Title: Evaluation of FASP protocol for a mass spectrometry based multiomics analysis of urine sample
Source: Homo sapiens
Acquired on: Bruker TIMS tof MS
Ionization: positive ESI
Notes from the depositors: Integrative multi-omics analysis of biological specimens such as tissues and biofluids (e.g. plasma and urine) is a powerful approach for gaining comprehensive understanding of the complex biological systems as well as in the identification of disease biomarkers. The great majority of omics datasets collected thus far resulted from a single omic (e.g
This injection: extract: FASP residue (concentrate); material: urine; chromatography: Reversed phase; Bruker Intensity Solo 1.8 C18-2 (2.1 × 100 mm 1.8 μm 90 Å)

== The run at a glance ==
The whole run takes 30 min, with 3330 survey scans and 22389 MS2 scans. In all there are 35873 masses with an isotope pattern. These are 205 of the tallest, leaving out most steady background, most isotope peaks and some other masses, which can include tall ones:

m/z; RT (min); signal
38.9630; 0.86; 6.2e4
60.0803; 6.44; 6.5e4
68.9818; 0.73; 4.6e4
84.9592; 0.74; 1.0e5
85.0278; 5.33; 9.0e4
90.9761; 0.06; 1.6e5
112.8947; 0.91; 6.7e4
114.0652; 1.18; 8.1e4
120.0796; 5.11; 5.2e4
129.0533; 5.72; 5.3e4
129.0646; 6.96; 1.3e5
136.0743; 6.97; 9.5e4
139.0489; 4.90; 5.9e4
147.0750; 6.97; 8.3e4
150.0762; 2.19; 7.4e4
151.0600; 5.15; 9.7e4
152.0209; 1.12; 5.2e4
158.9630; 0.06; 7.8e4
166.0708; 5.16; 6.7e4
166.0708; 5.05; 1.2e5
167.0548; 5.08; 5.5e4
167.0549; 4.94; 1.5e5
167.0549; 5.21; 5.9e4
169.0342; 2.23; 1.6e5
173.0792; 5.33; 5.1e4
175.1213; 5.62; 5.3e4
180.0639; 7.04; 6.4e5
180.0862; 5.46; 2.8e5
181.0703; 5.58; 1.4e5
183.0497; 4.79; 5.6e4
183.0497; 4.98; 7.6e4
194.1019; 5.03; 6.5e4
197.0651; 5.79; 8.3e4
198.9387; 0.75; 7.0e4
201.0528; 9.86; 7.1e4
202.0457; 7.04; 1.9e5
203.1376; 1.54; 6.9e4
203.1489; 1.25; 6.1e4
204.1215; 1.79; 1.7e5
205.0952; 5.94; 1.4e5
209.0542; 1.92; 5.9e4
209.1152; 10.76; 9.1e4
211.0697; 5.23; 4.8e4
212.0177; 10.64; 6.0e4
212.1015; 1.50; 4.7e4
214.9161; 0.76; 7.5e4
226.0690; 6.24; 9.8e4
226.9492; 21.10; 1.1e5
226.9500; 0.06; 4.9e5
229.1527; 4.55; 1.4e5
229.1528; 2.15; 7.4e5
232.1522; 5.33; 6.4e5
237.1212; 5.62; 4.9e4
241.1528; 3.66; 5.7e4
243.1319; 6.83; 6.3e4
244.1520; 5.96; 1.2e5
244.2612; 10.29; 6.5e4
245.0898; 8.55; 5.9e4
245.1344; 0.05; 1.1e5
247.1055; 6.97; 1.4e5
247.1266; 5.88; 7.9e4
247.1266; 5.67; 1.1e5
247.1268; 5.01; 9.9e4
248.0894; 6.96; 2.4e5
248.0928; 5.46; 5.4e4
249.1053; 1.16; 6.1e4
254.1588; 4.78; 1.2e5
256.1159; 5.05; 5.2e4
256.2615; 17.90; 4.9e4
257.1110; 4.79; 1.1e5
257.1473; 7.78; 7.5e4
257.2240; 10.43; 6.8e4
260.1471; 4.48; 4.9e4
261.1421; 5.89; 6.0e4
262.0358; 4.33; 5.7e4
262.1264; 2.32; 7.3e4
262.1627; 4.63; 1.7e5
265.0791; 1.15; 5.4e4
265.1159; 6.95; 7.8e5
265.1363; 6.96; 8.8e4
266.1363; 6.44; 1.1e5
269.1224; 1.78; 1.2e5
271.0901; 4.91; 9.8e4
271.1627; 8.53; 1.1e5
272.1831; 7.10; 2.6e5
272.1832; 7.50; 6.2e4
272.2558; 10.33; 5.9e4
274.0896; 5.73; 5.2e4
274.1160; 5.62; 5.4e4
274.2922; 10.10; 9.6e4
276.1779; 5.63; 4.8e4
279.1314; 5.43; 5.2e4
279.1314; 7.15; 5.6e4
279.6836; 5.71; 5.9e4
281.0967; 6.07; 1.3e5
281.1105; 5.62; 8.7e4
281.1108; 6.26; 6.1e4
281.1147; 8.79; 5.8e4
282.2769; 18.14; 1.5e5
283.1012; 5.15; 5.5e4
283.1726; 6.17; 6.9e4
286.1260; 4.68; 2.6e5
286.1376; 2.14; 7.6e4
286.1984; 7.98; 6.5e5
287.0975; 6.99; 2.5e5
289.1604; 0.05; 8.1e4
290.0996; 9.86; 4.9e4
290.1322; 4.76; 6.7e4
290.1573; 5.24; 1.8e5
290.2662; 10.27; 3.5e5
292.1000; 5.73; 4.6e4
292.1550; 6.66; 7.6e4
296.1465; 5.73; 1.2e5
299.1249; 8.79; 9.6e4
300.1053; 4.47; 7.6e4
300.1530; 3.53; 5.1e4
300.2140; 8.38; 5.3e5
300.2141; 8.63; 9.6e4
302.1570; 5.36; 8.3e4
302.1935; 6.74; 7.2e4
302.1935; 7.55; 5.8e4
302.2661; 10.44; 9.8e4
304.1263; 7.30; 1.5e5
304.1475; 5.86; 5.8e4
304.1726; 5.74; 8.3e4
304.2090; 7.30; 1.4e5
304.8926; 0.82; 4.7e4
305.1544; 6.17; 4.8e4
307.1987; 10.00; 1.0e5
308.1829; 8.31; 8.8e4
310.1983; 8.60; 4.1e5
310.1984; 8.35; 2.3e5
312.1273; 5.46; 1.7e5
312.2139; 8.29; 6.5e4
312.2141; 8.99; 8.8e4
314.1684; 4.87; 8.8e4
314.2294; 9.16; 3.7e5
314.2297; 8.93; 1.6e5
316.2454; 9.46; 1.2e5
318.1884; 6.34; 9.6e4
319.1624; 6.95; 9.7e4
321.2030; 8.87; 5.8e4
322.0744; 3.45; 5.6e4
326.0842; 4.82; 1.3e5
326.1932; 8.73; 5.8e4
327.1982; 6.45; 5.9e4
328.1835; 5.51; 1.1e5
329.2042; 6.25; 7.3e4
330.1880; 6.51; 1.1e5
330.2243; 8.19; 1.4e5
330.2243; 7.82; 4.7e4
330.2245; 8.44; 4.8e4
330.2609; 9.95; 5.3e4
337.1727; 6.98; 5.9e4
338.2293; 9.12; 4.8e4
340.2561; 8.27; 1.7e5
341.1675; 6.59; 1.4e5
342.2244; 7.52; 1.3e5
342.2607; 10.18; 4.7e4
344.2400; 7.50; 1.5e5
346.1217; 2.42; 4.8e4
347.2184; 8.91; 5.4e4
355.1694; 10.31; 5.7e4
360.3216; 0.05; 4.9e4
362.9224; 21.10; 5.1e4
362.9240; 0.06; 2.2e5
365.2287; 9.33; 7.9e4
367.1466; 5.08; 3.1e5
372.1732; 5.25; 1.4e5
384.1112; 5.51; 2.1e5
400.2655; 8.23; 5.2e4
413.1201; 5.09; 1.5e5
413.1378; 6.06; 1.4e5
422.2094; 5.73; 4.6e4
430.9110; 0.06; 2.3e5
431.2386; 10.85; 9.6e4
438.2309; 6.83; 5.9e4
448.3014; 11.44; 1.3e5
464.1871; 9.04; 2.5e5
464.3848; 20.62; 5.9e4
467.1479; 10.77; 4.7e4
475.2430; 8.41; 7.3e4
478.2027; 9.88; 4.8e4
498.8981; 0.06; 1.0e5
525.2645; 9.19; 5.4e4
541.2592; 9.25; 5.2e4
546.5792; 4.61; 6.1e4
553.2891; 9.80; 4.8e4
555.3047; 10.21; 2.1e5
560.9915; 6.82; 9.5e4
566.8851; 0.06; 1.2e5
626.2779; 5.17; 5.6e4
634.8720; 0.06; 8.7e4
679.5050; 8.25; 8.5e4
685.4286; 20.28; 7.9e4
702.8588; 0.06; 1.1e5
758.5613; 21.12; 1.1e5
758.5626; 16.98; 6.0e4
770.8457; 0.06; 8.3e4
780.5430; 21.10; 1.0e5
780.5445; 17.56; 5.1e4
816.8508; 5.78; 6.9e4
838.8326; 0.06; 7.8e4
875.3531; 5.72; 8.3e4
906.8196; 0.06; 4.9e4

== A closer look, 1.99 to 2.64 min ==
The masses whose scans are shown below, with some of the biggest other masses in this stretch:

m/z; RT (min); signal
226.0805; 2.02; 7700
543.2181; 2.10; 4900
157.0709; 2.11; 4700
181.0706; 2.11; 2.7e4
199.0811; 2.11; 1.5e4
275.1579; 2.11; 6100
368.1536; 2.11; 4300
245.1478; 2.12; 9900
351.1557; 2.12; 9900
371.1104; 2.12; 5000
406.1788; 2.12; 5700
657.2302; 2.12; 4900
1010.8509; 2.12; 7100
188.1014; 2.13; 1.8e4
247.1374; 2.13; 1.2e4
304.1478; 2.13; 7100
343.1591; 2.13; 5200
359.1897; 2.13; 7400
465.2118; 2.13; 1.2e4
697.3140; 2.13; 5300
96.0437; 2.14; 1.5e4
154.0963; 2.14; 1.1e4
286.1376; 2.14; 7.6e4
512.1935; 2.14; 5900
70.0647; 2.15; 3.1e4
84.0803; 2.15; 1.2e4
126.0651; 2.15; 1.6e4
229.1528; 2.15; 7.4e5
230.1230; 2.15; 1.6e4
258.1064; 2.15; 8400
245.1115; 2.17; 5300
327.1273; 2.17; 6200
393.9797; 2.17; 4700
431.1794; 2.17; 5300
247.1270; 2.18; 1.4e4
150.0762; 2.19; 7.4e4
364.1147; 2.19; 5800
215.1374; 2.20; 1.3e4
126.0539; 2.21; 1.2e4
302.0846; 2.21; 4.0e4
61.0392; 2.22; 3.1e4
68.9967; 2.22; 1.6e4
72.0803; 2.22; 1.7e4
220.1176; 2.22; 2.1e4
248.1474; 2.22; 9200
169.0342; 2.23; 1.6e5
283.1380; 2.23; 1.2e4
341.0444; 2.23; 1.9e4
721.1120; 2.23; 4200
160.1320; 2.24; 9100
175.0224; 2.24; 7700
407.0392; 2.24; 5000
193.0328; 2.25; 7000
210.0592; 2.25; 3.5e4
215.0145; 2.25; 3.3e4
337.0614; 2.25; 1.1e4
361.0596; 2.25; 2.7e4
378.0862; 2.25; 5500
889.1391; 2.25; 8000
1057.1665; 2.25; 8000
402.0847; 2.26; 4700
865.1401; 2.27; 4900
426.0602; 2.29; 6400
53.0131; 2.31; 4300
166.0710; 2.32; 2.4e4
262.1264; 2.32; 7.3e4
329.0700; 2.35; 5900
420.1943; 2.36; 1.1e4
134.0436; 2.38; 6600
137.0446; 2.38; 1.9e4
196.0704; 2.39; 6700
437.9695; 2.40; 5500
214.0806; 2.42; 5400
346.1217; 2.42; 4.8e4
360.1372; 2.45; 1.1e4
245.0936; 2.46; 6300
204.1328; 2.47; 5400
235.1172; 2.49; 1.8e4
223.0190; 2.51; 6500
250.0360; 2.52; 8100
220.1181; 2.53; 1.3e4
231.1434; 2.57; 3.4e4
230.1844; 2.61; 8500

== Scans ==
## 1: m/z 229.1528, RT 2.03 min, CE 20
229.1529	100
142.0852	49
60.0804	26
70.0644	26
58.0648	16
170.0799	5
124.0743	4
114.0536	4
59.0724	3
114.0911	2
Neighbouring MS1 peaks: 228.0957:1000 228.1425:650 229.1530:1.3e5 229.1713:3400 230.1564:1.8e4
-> Tentatively Tmap, CC(C(=O)N1CCCC1C(=O)[O-])[N+](C)(C)C (C11H21N2O3, [M]+). Estimated probability 0.70. Likely class: Carboxylic acids and derivatives.
Peak formulas, by exact mass: 58.0648 C3H8N+ | 60.0804 C3H10N+ | 70.0644 C4H8N+ | 114.0536 C5H8NO2+ | 114.0911 C6H12NO+ | 124.0743 C7H10NO+ | 142.0852 C7H12NO2+ (loss of C4H9NO) | 170.0799 C8H12NO3+ (loss of C3H9N) | 229.1529 precursor
Chance of each structure for C11H20N2O3 [M]+: Tmap, CC(C(=O)N1CCCC1C(=O)[O-])[N+](C)(C)C 0.70 | other 0.30

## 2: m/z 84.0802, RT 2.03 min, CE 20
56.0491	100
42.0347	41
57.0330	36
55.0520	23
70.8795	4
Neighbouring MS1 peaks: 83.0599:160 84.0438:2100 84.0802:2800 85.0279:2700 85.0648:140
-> Tentative composition C5H10N+.

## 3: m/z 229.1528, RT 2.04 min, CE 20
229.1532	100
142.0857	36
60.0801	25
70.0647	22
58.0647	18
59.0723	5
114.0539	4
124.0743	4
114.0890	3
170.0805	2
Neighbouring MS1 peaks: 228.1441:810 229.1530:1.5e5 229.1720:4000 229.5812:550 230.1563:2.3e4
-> Tentatively Tmap, CC(C(=O)N1CCCC1C(=O)[O-])[N+](C)(C)C (C11H21N2O3, [M]+). Estimated probability 0.69. Likely class: Carboxylic acids and derivatives.
Peak formulas, by exact mass: 58.0647 C3H8N+ | 60.0801 C3H10N+ | 70.0647 C4H8N+ | 114.0539 C5H8NO2+ | 124.0743 C7H10NO+ | 142.0857 C7H12NO2+ (loss of C4H9NO) | 170.0805 C8H12NO3+ (loss of C3H9N) | 229.1532 precursor
Chance of each structure for C11H20N2O3 [M]+: Tmap, CC(C(=O)N1CCCC1C(=O)[O-])[N+](C)(C)C 0.69 | other 0.31

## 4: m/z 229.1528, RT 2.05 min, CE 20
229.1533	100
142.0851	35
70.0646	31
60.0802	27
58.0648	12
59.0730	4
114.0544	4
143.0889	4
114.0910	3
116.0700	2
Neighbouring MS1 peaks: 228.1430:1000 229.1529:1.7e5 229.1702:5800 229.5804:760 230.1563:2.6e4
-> Tentatively Tmap, CC(C(=O)N1CCCC1C(=O)[O-])[N+](C)(C)C (C11H21N2O3, [M]+). Estimated probability 0.69. Likely class: Carboxylic acids and derivatives.
Peak formulas, by exact mass: 58.0648 C3H8N+ | 60.0802 C3H10N+ | 70.0646 C4H8N+ | 114.0544 C5H8NO2+ | 114.0910 C6H12NO+ | 116.0700 C5H10NO2+ | 142.0851 C7H12NO2+ (loss of C4H9NO) | 229.1533 precursor
Chance of each structure for C11H20N2O3 [M]+: Tmap, CC(C(=O)N1CCCC1C(=O)[O-])[N+](C)(C)C 0.69 | other 0.31

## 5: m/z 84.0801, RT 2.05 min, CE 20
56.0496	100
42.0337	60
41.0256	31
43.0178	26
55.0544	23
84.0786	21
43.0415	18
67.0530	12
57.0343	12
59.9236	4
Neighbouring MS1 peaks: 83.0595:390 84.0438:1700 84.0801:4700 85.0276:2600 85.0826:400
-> Ion formula C5H10N+; adduct and structure open. Estimated probability 0.99.
Peak formulas, by exact mass: 42.0337 C2H4N+ (loss of C3H6) | 55.0544 C4H7+ (loss of CH3N) | 56.0496 C3H6N+ (loss of C2H4) | 67.0530 C5H7+ (loss of NH3)

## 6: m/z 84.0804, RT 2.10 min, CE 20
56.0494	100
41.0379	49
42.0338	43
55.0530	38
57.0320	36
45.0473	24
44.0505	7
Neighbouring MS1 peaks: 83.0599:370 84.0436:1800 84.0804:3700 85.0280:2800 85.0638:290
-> Ion formula C5H10N+; adduct and structure open. Estimated probability 0.98.
Peak formulas, by exact mass: 41.0379 C3H5+ (loss of C2H5N) | 42.0338 C2H4N+ (loss of C3H6) | 55.0530 C4H7+ (loss of CH3N) | 56.0494 C3H6N+ (loss of C2H4)

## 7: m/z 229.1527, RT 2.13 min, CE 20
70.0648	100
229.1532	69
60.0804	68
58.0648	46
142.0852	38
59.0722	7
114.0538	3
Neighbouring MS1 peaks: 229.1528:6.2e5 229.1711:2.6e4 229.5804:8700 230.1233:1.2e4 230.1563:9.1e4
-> Ion formula C11H21N2O3+; adduct and structure open. Estimated probability 0.99. Likely class: Carboxylic acids and derivatives.
Peak formulas, by exact mass: 58.0648 C3H8N+ | 60.0804 C3H10N+ | 70.0648 C4H8N+ | 142.0852 C7H12NO2+ (loss of C4H9NO) | 229.1532 precursor

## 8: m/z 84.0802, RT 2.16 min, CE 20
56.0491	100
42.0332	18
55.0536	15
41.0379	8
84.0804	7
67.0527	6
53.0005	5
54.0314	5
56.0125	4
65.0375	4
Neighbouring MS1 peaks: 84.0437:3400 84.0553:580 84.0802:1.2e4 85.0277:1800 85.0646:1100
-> Ion formula C5H10N+; adduct and structure open. Estimated probability 1.00.
Peak formulas, by exact mass: 41.0379 C3H5+ (loss of C2H5N) | 42.0332 C2H4N+ (loss of C3H6) | 55.0536 C4H7+ (loss of CH3N) | 56.0491 C3H6N+ (loss of C2H4) | 84.0804 precursor
Chance of each structure: Prolinol, OCC1CCCN1 as [M+H-H2O]+ 0.13 | piperidin-3-ol, OC1CCCNC1 as [M+H-H2O]+ 0.10 | Tetrahydropyridine, C1=CNCCC1 as [M+H]+ 0.05 | other 0.72

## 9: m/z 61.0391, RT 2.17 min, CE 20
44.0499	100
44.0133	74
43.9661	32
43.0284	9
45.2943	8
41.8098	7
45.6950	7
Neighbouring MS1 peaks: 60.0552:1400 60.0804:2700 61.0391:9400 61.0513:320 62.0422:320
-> Ion formula CH5N2O+; adduct and structure open.

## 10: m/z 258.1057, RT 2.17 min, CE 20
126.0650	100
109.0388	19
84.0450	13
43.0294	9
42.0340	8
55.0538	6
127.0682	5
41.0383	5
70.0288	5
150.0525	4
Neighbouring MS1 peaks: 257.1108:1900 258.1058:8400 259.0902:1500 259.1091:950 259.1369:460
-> Ion C10H16N3O5+, likely [M+H]+ of C10H15N3O5; structure open. Estimated probability 0.92.
Peak formulas, by exact mass: 41.0383 C3H5+ | 42.0340 C2H4N+ | 55.0538 C4H7+ | 70.0288 C3H4NO+ | 109.0388 C5H5N2O+ | 126.0650 C5H8N3O+
Chance of each structure for C10H15N3O5 [M+H]+: 5-Methylcytidine, Cc1cn(C2OC(CO)C(O)C2O)c(=O)nc1N 0.32 | other 0.68

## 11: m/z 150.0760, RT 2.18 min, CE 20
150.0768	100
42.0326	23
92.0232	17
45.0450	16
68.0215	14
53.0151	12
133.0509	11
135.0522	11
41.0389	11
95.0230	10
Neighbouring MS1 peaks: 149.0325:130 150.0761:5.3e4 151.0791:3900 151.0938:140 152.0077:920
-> Tentative composition C6H8N5+. Estimated probability 0.64.
Peak formulas, by exact mass: 41.0389 C3H5+ | 42.0326 C2H4N+ | 92.0232 C4H2N3+ (loss of C2H6N2) | 135.0522 C5H5N5+• | 150.0768 precursor

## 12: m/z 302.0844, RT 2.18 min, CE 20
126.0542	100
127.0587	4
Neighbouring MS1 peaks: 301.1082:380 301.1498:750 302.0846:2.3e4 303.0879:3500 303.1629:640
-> Tentative composition C12H16NO8+. Estimated probability 0.82.
Peak formulas, by exact mass: 126.0542 C6H8NO2+

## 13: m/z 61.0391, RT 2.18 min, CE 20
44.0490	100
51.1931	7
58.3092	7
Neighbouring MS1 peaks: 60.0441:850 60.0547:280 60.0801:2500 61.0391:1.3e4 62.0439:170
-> Ion formula CH5N2O+; adduct and structure open. This scan alone may not settle the call. Some main peaks are unassigned, so the spectrum may be mixed.

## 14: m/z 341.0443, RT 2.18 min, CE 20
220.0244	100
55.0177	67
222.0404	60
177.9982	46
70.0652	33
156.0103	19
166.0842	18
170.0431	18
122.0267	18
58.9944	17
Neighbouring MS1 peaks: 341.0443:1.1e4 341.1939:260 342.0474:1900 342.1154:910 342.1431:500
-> Tentative composition C10H17N2O7S2+. This scan alone may not settle the call. Estimated probability 0.80.
Peak formulas, by exact mass: 55.0177 C3H3O+ | 58.9944 C2H3S+ | 70.0652 C4H8N+ | 122.0267 C3H8NO2S+ | 156.0103 C6H6NO2S+ | 166.0842 C9H12NO2+ | 170.0431 C7H8NO4+ | 177.9982 C5H8NO2S2+
Chance of each structure for C10H16N2O7S2 [M+H]+: NC(CSSC(C(=O)CCC(=O)O)C(N)C(=O)O)C(=O)O 0.28 | other 0.72

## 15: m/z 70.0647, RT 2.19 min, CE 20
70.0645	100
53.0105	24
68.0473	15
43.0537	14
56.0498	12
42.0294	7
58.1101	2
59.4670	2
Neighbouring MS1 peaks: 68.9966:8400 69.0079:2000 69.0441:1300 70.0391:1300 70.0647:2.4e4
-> Ion formula C4H8N+; adduct and structure open. This scan alone may not settle the call.

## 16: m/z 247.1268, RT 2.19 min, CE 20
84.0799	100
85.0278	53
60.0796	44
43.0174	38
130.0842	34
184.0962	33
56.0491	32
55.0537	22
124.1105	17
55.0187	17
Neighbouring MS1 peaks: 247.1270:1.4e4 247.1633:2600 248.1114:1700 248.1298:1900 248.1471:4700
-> Tentative composition C10H19N2O5+. Estimated probability 0.54. Likely class: Carboxylic acids and derivatives.
Peak formulas, by exact mass: 43.0174 C2H3O+ | 55.0537 C4H7+ | 56.0491 C3H6N+ | 60.0796 C3H10N+ | 84.0799 C5H10N+ | 85.0278 C4H5O2+ | 124.1105 C8H14N+ | 184.0962 C9H14NO3+ (loss of CH5NO2)

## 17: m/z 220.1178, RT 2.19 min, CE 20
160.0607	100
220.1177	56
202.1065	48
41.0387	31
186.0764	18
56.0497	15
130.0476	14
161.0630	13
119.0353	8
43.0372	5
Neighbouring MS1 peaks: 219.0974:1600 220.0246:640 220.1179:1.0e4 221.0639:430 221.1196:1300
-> [M+H]+ of C10H13N5O; a weak lead is Zeatin, CC(=CCNc1nc[nH]c2ncnc1-2)CO or something close to it. Estimated probability 0.51.
Peak formulas, by exact mass: 41.0387 C3H5+ | 56.0497 C3H6N+ | 160.0607 C7H6N5+ (loss of C3H8O) | 186.0764 C9H8N5+ | 202.1065 C10H12N5+ (loss of H2O) | 220.1177 precursor
Chance of each structure for C10H13N5O [M+H]+: Zeatin, CC(=CCNc1nc[nH]c2ncnc1-2)CO 0.44 | 1-(6-amino-7H-purin-2-yl)-3-methylbut-2-en-1-ol, CC(C)=CC(O)c1nc(N)c2[nH]cnc2n1 0.10 | C=C(C)C(O)CNc1ncnc2nc[nH]c12 (in silico) 0.04 | CC(C)C1Nc2c3ncnc-3ncn2C1O (in silico) 0.03 | other 0.39

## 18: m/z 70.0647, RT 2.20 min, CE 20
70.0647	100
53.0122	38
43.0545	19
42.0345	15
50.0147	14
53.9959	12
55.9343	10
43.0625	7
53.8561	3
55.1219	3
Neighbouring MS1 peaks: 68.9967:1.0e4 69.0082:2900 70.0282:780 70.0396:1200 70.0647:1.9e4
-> Ion formula C4H8N+; adduct and structure open. This scan alone may not settle the call.

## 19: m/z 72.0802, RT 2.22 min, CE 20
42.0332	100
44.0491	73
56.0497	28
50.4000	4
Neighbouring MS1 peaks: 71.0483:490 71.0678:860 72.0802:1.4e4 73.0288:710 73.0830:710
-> Ion C4H10N+, likely [M+H]+ of C4H9N; structure open. Estimated probability 0.91.
Peak formulas, by exact mass: 42.0332 C2H4N+ (loss of C2H6) | 44.0491 C2H6N+ (loss of C2H4) | 56.0497 C3H6N+ (loss of CH4)
Chance of each structure for C4H9N [M+H]+: Pyrrolidine, C1CCNC1 0.19 | 1-methylazetidine, CN1CCC1 0.07 | 1-ethylaziridine, CCN1CC1 0.07 | other 0.67

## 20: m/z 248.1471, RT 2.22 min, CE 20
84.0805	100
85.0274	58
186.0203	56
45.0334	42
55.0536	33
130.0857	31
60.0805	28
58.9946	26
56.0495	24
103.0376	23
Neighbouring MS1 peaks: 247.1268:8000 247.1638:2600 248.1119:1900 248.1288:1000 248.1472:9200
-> Level 3: CAR 4:0;O | C11H21NO5 | [M+H]+.
Peak formulas, by exact mass: 45.0334 C2H5O+ | 55.0536 C4H7+ | 56.0495 C3H6N+ | 60.0805 C3H10N+ | 84.0805 C5H10N+ | 85.0274 C4H5O2+ | 103.0376 C4H7O3+ | 130.0857 C6H12NO2+

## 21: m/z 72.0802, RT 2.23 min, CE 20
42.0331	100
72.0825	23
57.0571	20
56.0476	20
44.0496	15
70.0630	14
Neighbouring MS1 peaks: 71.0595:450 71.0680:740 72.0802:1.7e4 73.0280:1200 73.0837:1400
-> Ion C4H10N+, likely [M+H]+ of C4H9N; structure open. Estimated probability 0.87.
Peak formulas, by exact mass: 42.0331 C2H4N+ (loss of C2H6) | 44.0496 C2H6N+ (loss of C2H4)

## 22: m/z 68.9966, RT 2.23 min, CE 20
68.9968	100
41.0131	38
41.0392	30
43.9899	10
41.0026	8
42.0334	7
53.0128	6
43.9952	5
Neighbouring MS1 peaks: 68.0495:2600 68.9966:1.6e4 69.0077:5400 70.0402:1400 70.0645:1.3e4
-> Tentative composition C3HO2+. Possibly formed in the source.

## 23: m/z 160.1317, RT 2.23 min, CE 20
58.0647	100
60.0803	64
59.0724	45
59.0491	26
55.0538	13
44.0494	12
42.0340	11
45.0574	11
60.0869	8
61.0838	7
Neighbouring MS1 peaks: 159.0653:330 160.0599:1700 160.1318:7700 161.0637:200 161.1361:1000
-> Ion formula C8H18NO2+; adduct and structure open. Estimated probability 1.00. Likely class: Carboxylic acids and derivatives.
Peak formulas, by exact mass: 42.0340 C2H4N+ | 44.0494 C2H6N+ | 55.0538 C4H7+ | 58.0647 C3H8N+ | 59.0491 C3H7O+ | 60.0803 C3H10N+

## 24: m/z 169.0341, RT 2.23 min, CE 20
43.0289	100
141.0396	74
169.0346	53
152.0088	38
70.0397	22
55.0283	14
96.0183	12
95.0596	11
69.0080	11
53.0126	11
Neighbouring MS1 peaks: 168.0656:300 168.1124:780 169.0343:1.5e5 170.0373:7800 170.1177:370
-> Formula C5H4N4O3, ion [M+H]+. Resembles Uric acid (O=c1[nH]c(=O)c2[nH]c(=O)[nH]c2[nH]1) but not peak for peak; possibly an isomer.
Peak formulas, by exact mass: 53.0126 C2HN2+ | 55.0283 C2H3N2+ | 69.0080 C2HN2O+ | 96.0183 C3H2N3O+ (loss of C2H3NO2) | 141.0396 C4H5N4O2+ (loss of CO) | 169.0346 precursor

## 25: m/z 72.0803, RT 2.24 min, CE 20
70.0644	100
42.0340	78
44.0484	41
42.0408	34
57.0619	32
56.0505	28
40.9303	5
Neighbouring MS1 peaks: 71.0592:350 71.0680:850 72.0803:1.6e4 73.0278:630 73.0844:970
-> Ion C4H10N+, likely [M+H]+ of C4H9N; structure open.

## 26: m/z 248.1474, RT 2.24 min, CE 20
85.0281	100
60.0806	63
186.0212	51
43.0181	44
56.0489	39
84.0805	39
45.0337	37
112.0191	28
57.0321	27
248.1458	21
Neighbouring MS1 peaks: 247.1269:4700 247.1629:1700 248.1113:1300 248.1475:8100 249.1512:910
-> CAR 4:0;O, C11H21NO5, [M+H]+; acylcarnitine by its class-specific fragments.
Peak formulas, by exact mass: 43.0181 C2H3O+ | 45.0337 C2H5O+ | 56.0489 C3H6N+ | 57.0321 C3H5O+ | 60.0806 C3H10N+ | 84.0805 C5H10N+ | 85.0281 C4H5O2+ | 248.1458 precursor

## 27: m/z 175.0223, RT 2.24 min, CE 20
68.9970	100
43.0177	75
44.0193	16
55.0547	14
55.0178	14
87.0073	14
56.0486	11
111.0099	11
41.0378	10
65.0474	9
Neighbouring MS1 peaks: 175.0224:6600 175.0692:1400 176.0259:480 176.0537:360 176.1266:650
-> Tentative composition C6H7O6+. Estimated probability 0.61.
Peak formulas, by exact mass: 41.0378 C3H5+ | 43.0177 C2H3O+ | 55.0178 C3H3O+ | 68.9970 C3HO2+ | 87.0073 C3H3O3+ (loss of C3H4O3)
Chance of each structure for C6H6O6 [M+H]+: 3,4-dihydroxyhexa-2,4-dienedioic acid, O=C(O)C=C(O)C(O)=CC(=O)O 0.23 | Aconitic acid, O=C(O)C=C(CC(=O)O)C(=O)O 0.10 | 2-acetyloxybut-2-enedioic acid, CC(=O)OC(=CC(=O)O)C(=O)O 0.07 | other 0.60

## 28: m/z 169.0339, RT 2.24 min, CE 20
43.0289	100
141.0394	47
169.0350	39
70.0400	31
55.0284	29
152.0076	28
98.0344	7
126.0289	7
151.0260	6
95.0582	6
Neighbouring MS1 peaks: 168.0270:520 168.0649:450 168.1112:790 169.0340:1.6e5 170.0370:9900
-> Ion formula C5H5N4O3+; adduct and structure open. Estimated probability 1.00.
Peak formulas, by exact mass: 55.0284 C2H3N2+ | 98.0344 C3H4N3O+ (loss of C2HNO2) | 126.0289 C4H4N3O2+ (loss of HNCO) | 141.0394 C4H5N4O2+ (loss of CO) | 169.0350 precursor

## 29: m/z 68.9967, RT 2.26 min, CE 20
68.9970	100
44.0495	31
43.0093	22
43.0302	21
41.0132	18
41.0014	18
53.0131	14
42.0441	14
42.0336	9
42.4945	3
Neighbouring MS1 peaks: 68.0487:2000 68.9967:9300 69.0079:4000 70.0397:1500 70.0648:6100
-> Tentative composition C3HO2+. Possibly formed in the source.

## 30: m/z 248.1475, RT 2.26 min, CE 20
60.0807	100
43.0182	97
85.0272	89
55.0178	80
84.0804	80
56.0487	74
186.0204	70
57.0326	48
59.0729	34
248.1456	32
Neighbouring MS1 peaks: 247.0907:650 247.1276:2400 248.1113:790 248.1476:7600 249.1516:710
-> Level 3: CAR 4:0;O | C11H21NO5 | [M+H]+.
Peak formulas, by exact mass: 43.0182 C2H3O+ | 55.0178 C3H3O+ | 56.0487 C3H6N+ | 57.0326 C3H5O+ | 60.0807 C3H10N+ | 84.0804 C5H10N+ | 85.0272 C4H5O2+ | 248.1456 precursor

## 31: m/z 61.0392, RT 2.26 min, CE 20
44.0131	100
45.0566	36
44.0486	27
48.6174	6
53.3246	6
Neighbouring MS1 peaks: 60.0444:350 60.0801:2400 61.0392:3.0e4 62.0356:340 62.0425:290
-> Tentative composition CH5N2O+. Estimated probability 0.55.
Peak formulas, by exact mass: 44.0131 CH2NO+ (loss of NH3)
Chance of each structure for CH4N2O [M+H]+: Urea, NC(N)=O 0.33 | other 0.67

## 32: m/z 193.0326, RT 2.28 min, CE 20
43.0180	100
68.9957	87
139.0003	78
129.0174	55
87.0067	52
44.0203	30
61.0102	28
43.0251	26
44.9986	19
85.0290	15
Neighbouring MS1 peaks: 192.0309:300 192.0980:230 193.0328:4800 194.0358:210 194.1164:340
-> Citric acid, O=C(O)CC(O)(CC(=O)O)C(=O)O or a close isomer (C6H8O7, [M+H]+). Estimated probability 0.95. Likely class: Carboxylic acids and derivatives.
Peak formulas, by exact mass: 43.0180 C2H3O+ | 68.9957 C3HO2+ | 87.0067 C3H3O3+ | 129.0174 C5H5O4+ (loss of CH2O2 + H2O)
Chance of each structure for C6H8O7 [M+H]+: Citric acid, O=C(O)CC(O)(CC(=O)O)C(=O)O 0.44 | other 0.56

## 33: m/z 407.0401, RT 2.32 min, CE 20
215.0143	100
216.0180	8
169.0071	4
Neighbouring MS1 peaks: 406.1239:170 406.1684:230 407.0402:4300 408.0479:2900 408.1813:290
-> Elutes with scan 32, and the two masses fit one molecule, C6H8O7, as [M+H]+ there and [2M+Na]+ here. [2M+Na]+ of C6H8O7; probably Citric acid, O=C(O)CC(O)(CC(=O)O)C(=O)O or a near isomer. This ion alone may not settle the call. Estimated probability 0.84.
Peak formulas, by exact mass: 215.0143 C6H8NaO7+

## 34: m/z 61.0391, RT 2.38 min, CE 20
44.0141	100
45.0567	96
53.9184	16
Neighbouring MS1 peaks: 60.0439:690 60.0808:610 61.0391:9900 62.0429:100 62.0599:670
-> Tentative composition CH5N2O+. This scan alone may not settle the call. Some main peaks are unassigned, so the spectrum may be mixed.

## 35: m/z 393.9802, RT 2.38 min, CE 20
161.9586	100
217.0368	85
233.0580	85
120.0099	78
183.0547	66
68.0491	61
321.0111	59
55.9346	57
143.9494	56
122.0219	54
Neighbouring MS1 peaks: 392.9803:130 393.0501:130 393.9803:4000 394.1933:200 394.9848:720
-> Low-mass fragments fit 68.0491 C4H6N+. No formula scored well. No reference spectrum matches.

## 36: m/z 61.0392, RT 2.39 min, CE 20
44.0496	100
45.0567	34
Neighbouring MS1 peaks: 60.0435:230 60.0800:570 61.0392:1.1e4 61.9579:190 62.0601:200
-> Ion formula CH5N2O+; adduct and structure open. This scan alone may not settle the call. Some main peaks are unassigned, so the spectrum may be mixed.

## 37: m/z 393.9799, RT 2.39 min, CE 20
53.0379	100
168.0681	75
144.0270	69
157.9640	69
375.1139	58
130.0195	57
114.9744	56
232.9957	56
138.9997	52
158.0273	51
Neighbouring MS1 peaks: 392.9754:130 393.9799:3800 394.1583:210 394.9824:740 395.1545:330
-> Low-mass fragments fit 53.0379 C4H5+. No formula scored well. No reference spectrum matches.

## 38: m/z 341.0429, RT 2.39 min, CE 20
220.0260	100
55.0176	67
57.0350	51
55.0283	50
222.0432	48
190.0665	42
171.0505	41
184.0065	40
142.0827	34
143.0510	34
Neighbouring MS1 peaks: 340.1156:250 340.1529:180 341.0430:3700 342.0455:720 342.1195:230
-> Low-mass fragments fit 55.0283 C2H3N2+, 55.0176 C3H3O+. No formula scored well. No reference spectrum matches.

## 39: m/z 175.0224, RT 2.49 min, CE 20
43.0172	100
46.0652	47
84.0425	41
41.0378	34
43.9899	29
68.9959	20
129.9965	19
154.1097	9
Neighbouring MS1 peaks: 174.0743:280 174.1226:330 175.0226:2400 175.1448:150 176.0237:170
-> This mass peaks at the same time as that of scan 32, and the two masses fit one molecule, C6H8O7, as [M+H]+ there and [M+H-H2O]+ here. That would make the ion C6H7O6+.
Peak formulas, by exact mass: 41.0378 C3H5+ | 43.0172 C2H3O+ | 68.9959 C3HO2+

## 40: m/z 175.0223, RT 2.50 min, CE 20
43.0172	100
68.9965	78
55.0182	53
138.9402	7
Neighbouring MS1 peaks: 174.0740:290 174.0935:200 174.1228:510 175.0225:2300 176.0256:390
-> This mass peaks at the same time as that of scan 32, and the two masses fit one molecule, C6H8O7, as [M+H]+ there and [M+H-H2O]+ here. The ion is then C6H7O6+.
Peak formulas, by exact mass: 43.0172 C2H3O+ | 55.0182 C3H3O+ | 68.9965 C3HO2+

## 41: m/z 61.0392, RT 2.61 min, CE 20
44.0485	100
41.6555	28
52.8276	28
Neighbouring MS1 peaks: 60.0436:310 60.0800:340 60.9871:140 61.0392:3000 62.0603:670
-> Ion formula CH5N2O+; adduct and structure open. This scan alone may not settle the call. Some main peaks are unassigned, so the spectrum may be mixed.

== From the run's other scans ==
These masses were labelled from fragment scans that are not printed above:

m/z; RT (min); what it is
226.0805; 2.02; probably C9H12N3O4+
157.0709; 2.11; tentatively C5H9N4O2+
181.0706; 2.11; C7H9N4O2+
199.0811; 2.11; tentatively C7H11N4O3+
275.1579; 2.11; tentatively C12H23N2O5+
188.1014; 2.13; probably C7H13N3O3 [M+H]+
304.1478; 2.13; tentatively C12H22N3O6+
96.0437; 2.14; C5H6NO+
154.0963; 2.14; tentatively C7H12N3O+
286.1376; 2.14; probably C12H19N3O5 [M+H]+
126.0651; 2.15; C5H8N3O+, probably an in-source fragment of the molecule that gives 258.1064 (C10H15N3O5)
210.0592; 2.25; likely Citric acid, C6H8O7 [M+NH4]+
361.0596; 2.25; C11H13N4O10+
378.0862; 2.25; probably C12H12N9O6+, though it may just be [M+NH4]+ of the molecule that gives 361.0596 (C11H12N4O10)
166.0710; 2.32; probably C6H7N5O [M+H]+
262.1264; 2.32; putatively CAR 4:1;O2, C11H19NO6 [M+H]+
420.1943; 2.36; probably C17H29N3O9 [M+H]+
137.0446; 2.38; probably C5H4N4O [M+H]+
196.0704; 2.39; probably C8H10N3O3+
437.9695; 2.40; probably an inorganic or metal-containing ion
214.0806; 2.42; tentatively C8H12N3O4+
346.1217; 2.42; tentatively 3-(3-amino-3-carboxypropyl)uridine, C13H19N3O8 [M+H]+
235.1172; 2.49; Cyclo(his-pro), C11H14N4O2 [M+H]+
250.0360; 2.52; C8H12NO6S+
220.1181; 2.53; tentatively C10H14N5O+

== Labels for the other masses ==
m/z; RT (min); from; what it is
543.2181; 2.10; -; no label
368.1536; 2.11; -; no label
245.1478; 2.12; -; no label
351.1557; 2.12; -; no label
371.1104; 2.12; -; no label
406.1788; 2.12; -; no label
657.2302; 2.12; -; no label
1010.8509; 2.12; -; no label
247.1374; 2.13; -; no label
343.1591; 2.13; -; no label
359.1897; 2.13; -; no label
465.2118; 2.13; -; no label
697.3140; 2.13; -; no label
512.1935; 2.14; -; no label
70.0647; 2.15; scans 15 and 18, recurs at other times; probably C4H8N+ (perhaps background, or a peak's tail)
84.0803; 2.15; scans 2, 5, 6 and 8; tentatively C5H10N+
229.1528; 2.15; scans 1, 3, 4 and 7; tentatively Tmap, C11H21N2O3 [M]+
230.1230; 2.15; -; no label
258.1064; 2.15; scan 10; probably C10H15N3O5 [M+H]+
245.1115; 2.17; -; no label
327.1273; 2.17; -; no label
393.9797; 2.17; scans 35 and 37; no label
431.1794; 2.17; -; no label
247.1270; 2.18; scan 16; tentatively C10H19N2O5+
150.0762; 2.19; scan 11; tentatively C6H8N5+
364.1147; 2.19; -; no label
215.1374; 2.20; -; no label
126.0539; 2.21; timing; probably an in-source fragment of the molecule that gives 302.0846 (tentatively C12H16NO8+)
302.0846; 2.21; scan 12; tentatively C12H16NO8+
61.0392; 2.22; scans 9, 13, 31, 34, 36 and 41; probably CH5N2O+
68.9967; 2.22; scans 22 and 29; tentatively C3HO2+
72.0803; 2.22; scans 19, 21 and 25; probably C4H9N [M+H]+
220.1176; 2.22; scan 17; tentatively Zeatin or an isomer, C10H13N5O [M+H]+
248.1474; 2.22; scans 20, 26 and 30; CAR 4:0;O, C11H21NO5 [M+H]+
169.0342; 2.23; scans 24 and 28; tentatively Uric acid or an isomer, C5H4N4O3 [M+H]+
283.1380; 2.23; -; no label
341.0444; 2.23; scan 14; tentatively C10H17N2O7S2+
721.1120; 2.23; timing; probably [2M+H]+ of the molecule that gives 361.0596 (C11H12N4O10)
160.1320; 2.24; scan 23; C8H18NO2+
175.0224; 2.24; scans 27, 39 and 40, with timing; probably [M+H-H2O]+ of the molecule that gives 193.0328 (Citric acid or an isomer)
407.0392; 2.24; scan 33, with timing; probably [2M+Na]+ of the molecule that gives 193.0328 (Citric acid or an isomer)
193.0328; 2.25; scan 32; Citric acid or an isomer, C6H8O7 [M+H]+
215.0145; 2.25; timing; probably [M+Na]+ of the molecule that gives 193.0328 (Citric acid or an isomer)
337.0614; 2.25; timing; probably [2M+H]+ of the molecule that gives 169.0342 (tentatively Uric acid or an isomer)
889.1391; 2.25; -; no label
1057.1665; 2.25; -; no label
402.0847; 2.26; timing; probably [2M+NH4]+ of the molecule that gives 193.0328 (Citric acid or an isomer)
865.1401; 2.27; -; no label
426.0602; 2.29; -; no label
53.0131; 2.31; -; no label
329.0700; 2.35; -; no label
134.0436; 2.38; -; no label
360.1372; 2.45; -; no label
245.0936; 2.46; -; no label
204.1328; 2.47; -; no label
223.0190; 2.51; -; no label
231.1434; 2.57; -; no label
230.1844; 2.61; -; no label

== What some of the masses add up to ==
- At 2.15 min, 2 masses probably come from one molecule, C10H15N3O5: 258.1064 [M+H]+ and 126.0651 fragment.
- At 2.23 min, 2 masses probably come from one molecule, tentatively Uric acid or an isomer (C5H4N4O3): 169.0342 [M+H]+ and 337.0614 [2M+H]+.
- At 2.25 min, 5 masses probably come from one molecule, Citric acid or an isomer (C6H8O7): 193.0328 [M+H]+, 215.0145 [M+Na]+, 175.0224 [M+H-H2O]+, 407.0392 [2M+Na]+ and 402.0847 [2M+NH4]+.
- At 2.25 min, 2 masses probably come from one molecule, C11H12N4O10: 361.0596 [M+H]+ and 721.1120 [2M+H]+.